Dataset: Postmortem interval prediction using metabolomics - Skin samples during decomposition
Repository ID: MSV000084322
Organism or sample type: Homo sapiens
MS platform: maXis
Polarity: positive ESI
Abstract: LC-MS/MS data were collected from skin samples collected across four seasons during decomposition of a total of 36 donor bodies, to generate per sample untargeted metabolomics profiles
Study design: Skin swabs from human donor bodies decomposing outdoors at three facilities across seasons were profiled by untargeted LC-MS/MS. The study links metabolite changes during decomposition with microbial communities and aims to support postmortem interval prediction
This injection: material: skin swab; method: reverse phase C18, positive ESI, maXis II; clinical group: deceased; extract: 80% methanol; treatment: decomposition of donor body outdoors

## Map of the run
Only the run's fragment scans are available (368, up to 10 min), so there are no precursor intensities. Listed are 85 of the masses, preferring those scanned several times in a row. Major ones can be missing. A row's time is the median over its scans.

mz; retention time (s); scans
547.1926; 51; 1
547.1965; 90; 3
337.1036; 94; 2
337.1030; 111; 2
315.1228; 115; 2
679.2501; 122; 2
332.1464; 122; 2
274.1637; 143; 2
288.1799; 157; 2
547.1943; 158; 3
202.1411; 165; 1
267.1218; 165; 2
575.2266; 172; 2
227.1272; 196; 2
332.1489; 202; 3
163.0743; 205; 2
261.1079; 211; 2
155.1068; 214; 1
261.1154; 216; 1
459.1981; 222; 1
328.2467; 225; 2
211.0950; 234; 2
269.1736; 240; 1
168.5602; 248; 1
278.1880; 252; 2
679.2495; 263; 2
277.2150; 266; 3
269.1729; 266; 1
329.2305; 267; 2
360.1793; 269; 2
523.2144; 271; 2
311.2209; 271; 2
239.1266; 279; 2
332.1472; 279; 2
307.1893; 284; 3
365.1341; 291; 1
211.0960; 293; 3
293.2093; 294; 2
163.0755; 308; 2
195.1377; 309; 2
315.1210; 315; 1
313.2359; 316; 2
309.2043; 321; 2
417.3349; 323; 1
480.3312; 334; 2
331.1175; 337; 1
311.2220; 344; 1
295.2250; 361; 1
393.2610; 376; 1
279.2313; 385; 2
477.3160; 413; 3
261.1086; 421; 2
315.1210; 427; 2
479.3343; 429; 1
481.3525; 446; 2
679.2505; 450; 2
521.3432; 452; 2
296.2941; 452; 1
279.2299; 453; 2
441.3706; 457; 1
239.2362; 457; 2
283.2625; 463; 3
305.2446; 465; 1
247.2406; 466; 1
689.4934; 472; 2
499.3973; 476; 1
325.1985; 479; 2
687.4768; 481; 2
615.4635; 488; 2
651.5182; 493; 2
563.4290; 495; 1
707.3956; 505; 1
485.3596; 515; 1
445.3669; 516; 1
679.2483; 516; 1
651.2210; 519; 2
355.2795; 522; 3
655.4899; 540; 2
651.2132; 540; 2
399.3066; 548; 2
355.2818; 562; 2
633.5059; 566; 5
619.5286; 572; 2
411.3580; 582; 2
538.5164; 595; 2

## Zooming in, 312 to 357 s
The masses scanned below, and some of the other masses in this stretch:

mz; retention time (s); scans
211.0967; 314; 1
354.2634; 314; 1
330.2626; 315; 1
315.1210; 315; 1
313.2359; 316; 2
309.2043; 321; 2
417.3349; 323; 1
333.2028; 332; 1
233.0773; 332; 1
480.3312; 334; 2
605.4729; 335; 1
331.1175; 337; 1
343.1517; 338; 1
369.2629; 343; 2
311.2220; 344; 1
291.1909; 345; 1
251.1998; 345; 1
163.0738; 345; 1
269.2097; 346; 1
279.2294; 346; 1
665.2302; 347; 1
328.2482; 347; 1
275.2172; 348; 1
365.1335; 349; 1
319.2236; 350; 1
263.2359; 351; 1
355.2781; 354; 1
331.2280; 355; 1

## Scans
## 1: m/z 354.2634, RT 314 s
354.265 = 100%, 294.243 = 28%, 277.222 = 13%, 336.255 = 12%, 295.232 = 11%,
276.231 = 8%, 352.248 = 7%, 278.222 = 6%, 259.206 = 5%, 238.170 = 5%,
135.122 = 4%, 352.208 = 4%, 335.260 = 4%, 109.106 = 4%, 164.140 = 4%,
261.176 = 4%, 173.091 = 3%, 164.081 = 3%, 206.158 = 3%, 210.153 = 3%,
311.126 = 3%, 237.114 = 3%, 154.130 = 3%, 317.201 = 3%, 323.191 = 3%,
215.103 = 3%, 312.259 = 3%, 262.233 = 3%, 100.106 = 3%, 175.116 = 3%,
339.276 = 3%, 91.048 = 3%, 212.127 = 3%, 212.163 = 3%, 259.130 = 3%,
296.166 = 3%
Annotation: Best ion formula, uncertain: C20H36NO4+.

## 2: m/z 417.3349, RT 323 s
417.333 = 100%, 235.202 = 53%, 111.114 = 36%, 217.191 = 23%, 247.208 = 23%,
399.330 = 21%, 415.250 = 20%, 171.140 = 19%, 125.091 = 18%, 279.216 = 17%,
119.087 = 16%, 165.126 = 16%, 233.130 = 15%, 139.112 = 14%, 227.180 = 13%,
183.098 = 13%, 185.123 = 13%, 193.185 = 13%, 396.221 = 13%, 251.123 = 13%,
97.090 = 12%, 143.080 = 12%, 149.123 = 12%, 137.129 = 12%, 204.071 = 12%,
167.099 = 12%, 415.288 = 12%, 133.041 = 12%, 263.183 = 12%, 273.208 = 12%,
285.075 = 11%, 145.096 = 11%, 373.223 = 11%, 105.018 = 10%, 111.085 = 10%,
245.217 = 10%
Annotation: Best ion formula, uncertain: C27H45O3+. Much of the strong signal is not assigned to this ion.

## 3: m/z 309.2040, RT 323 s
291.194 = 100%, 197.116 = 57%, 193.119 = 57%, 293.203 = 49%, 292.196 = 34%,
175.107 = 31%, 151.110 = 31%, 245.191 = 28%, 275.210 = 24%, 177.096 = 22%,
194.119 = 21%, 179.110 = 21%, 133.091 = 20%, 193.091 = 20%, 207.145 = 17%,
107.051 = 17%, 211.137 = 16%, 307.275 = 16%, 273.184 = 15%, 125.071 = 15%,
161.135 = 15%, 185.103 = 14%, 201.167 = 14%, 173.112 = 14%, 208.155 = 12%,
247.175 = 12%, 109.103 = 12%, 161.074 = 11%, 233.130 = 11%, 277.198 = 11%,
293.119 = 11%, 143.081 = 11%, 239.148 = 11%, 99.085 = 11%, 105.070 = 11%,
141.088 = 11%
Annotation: Tentatively the lipid FA 18:4;O2 (C18H28O4, [M+H]+). Much of the strong signal is not assigned to this ion.

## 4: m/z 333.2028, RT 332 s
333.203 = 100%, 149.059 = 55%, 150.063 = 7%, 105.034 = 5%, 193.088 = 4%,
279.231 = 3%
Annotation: Best ion formula, uncertain: C20H29O4+. A better scan would help confirm this. Estimated probability 0.74.
Peak assignments:
193.088 C11H13O3+
149.059 C9H9O2+
105.034 C7H5O+

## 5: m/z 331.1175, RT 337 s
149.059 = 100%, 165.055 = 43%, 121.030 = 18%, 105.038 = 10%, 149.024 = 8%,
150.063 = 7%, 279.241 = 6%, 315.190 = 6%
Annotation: Likely formula C18H18O6 ([M+H]+, ion C18H19O6+). A better scan would help confirm this. Estimated probability 0.92.
Peak assignments:
165.055 C9H9O3+
149.059 C9H9O2+
149.024 C8H5O3+
121.030 C7H5O2+
Chance of each structure for C18H18O6 [M+H]+:
O=C(OCCOCCOC(=O)c1ccc(O)cc1)c1ccccc1 (in silico) (7%)
O=C(OCCOCCOC(=O)c1ccccc1O)c1ccccc1 (in silico) (4%)
something else (89%)

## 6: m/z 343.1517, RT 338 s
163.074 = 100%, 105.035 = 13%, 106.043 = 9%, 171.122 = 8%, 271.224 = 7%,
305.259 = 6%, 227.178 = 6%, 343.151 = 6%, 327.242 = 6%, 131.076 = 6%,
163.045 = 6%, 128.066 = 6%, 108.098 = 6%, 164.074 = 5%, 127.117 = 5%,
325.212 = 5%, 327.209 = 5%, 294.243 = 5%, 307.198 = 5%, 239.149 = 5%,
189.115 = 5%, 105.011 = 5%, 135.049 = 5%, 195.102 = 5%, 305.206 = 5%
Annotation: [M+H]+ of C20H22O5; best candidate, uncertain: Di(propylene glycol) dibenzoate, CC(COCC(C)OC(=O)c1ccccc1)OC(=O)c1ccccc1. Estimated probability 0.63.
Peak assignments:
343.151 C20H23O5+ precursor
227.178 C17H23+
195.102 C11H15O3+
163.074 C10H11O2+
Chance of each structure for C20H22O5 [M+H]+:
Di(propylene glycol) dibenzoate, CC(COCC(C)OC(=O)c1ccccc1)OC(=O)c1ccccc1 (63%)
2-(2-benzoyloxypropoxy)propyl benzoate, CC(COC(=O)c1ccccc1)OCC(C)OC(=O)c1ccccc1 (3%)
something else (34%)

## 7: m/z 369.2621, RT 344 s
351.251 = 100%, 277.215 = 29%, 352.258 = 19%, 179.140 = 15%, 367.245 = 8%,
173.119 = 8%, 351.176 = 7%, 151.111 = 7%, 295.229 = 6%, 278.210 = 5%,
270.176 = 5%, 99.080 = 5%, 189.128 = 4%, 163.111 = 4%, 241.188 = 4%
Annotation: Likely formula C21H36O5 ([M+H]+, ion C21H37O5+). Estimated probability 0.79.
Peak assignments:
351.251 C21H35O4+
295.229 C18H31O3+
277.215 C18H29O2+
189.128 C13H17O+
173.119 C9H17O3+
163.111 C11H15O+
151.111 C10H15O+
99.080 C6H11O+

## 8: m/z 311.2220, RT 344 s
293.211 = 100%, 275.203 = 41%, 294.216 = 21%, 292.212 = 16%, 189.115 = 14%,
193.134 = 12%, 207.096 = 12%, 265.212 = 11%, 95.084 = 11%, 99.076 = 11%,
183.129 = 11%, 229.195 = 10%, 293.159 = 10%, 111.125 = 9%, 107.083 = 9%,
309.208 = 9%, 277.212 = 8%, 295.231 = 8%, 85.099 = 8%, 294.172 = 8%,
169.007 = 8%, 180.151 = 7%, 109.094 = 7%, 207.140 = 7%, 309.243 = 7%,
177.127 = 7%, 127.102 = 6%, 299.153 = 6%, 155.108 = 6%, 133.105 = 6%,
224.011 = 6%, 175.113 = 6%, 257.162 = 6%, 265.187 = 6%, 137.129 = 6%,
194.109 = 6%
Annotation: Likely formula C18H30O4 ([M+H]+, ion C18H31O4+). Estimated probability 0.71.
Peak assignments:
293.211 C18H29O3+
275.203 C18H27O2+
229.195 C17H25+
207.140 C13H19O2+
177.127 C12H17O+
155.108 C9H15O2+
95.084 C7H11+

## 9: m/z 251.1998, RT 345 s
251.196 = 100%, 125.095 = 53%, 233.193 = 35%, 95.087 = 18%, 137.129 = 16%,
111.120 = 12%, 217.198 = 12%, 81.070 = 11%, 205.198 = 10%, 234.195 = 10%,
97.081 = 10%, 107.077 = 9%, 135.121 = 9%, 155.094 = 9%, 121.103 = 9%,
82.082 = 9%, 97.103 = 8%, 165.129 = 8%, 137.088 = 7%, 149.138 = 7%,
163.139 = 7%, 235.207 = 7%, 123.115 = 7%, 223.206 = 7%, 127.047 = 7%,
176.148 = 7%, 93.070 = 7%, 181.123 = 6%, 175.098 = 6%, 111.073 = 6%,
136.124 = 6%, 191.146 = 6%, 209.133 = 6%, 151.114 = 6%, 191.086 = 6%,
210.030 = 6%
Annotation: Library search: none. No confident formula. Precursor loses CO to 223.206. Small ions: 151.114 C10H15O+, 95.087 C7H11+.

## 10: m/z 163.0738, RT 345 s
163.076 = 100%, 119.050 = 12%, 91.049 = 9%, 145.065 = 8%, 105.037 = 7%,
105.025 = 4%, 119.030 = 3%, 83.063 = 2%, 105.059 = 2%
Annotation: Best ion formula, uncertain: C10H11O2+.

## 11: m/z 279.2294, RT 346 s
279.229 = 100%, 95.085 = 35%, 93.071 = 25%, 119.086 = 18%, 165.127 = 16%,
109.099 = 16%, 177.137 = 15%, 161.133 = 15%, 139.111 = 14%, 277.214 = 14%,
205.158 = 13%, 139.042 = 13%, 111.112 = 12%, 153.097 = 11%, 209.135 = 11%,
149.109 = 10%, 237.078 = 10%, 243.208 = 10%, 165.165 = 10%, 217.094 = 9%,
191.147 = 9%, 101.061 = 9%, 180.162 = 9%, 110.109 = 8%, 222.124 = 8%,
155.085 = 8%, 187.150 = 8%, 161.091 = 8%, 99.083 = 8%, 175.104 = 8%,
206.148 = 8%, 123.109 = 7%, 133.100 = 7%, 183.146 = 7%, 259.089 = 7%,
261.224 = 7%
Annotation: Best ion formula, uncertain: C18H31O2+.

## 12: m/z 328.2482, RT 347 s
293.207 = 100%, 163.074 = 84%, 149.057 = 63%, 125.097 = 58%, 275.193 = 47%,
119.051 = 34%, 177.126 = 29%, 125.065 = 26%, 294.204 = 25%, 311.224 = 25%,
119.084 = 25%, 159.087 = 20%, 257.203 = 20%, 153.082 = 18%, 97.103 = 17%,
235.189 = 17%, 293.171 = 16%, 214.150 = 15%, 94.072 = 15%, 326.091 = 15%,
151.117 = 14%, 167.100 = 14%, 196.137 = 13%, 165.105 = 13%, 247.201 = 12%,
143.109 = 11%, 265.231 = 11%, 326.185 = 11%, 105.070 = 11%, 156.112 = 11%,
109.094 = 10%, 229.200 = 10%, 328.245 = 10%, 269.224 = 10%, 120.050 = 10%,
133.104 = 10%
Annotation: Comes out with scan 8, and together they fit one molecule, C18H30O4, as [M+H]+ there and [M+NH4]+ here. That would make the ion C18H34NO4+.

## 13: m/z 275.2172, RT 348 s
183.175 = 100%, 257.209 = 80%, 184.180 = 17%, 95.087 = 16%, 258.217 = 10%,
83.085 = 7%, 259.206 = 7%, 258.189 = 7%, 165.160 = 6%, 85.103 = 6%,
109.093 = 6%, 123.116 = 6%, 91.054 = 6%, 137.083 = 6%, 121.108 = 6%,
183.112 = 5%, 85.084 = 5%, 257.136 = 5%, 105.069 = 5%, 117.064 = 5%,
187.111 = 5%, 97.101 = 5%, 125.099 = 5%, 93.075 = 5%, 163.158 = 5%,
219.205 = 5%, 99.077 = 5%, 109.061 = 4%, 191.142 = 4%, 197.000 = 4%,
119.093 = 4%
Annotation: Probably MG 12:0, C15H30O4, as [M+H]+. Estimated probability 0.71.
Peak assignments:
257.209 C15H29O3+
191.142 C13H19O+
183.175 C12H23O+
123.116 C9H15+
105.069 C8H9+
97.101 C7H13+
95.087 C7H11+
91.054 C7H7+
85.103 C6H13+
83.085 C6H11+

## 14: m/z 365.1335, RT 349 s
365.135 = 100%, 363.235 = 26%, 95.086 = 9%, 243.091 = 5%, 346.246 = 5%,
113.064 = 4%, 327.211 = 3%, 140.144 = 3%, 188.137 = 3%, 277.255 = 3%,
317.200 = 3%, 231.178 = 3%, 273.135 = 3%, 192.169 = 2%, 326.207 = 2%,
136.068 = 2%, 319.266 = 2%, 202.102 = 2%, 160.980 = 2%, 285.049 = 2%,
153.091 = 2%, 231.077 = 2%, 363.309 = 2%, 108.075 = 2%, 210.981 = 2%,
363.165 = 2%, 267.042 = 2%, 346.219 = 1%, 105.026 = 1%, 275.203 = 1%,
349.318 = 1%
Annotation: Ion formula C20H22NaO5+; adduct and structure open. This ion alone may not settle the call.

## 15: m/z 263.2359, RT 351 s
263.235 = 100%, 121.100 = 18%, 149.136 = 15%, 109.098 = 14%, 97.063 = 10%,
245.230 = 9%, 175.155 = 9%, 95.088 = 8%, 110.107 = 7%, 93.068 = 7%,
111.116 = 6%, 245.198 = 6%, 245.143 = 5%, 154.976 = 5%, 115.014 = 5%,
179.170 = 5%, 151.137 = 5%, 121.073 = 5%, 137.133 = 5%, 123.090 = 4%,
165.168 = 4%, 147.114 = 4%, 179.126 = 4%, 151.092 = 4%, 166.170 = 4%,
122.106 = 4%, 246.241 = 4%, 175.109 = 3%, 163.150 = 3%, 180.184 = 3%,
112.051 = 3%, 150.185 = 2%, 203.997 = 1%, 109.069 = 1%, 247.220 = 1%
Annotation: Ion formula C18H31O+; adduct and structure open.

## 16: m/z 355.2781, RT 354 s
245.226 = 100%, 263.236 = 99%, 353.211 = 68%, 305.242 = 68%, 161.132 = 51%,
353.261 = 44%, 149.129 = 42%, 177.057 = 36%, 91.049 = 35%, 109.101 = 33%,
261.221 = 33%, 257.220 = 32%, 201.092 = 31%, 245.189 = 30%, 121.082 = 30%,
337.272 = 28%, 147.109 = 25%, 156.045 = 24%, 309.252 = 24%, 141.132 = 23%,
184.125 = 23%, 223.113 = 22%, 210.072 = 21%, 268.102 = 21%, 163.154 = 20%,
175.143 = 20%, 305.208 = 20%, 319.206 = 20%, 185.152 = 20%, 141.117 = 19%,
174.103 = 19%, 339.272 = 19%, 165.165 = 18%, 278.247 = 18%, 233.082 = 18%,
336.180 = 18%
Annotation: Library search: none. No confident formula. Small ions: 165.165 C12H21+, 163.154 C6H19N4O+.

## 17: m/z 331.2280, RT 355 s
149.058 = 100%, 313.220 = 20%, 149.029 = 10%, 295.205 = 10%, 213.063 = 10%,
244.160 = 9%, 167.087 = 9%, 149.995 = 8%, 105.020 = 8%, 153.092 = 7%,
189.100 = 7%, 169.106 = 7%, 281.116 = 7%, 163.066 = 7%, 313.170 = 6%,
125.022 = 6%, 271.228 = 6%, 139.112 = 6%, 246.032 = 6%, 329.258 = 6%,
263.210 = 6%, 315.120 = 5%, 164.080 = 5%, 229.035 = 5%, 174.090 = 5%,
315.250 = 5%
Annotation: Likely formula C21H30O3 ([M+H]+, ion C21H31O3+). A better scan would help confirm this. Estimated probability 0.74.
Peak assignments:
295.205 C21H27O+
167.087 C13H11+
153.092 C9H13O2+
149.058 C9H9O2+
139.112 C9H15O+
125.022 C6H5O3+

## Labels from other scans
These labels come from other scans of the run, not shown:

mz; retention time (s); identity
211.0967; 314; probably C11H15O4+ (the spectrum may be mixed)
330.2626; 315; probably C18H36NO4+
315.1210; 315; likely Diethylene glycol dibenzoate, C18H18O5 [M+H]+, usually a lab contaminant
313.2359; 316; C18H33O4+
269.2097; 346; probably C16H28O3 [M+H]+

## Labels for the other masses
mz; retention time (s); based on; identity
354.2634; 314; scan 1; tentatively C20H36NO4+
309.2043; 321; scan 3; tentatively FA 18:4;O2, C18H28O4 [M+H]+ (the spectrum may be mixed)
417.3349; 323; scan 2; tentatively C27H45O3+ (the spectrum may be mixed)
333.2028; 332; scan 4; tentatively C20H29O4+
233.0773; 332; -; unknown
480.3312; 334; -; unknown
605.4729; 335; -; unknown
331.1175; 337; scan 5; probably C18H18O6 [M+H]+
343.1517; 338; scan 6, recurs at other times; tentatively Di(propylene glycol) dibenzoate, C20H22O5 [M+H]+, usually a lab contaminant (perhaps background, or a peak's tail)
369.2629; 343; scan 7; probably C21H36O5 [M+H]+
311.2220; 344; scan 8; probably C18H30O4 [M+H]+
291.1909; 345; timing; probably [M+Na]+ of the molecule that gives 269.2097 (C16H28O3)
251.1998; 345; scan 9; unknown
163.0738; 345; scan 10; tentatively C10H11O2+
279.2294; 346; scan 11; tentatively C18H31O2+
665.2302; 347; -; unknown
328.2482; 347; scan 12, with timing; probably [M+NH4]+ of the molecule that gives 311.2220 (C18H30O4)
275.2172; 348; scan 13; likely MG 12:0, C15H30O4 [M+H]+
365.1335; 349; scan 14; probably C20H22NaO5+
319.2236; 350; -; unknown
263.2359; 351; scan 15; probably C18H31O+
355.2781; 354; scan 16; unknown
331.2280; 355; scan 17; probably C21H30O3 [M+H]+

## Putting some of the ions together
- At 344 s, 2 masses probably come from one molecule, C18H30O4: 311.2220 [M+H]+ and 328.2482 [M+NH4]+.
- At 346 s, 2 masses probably come from one molecule, C16H28O3: 269.2097 [M+H]+ and 291.1909 [M+Na]+.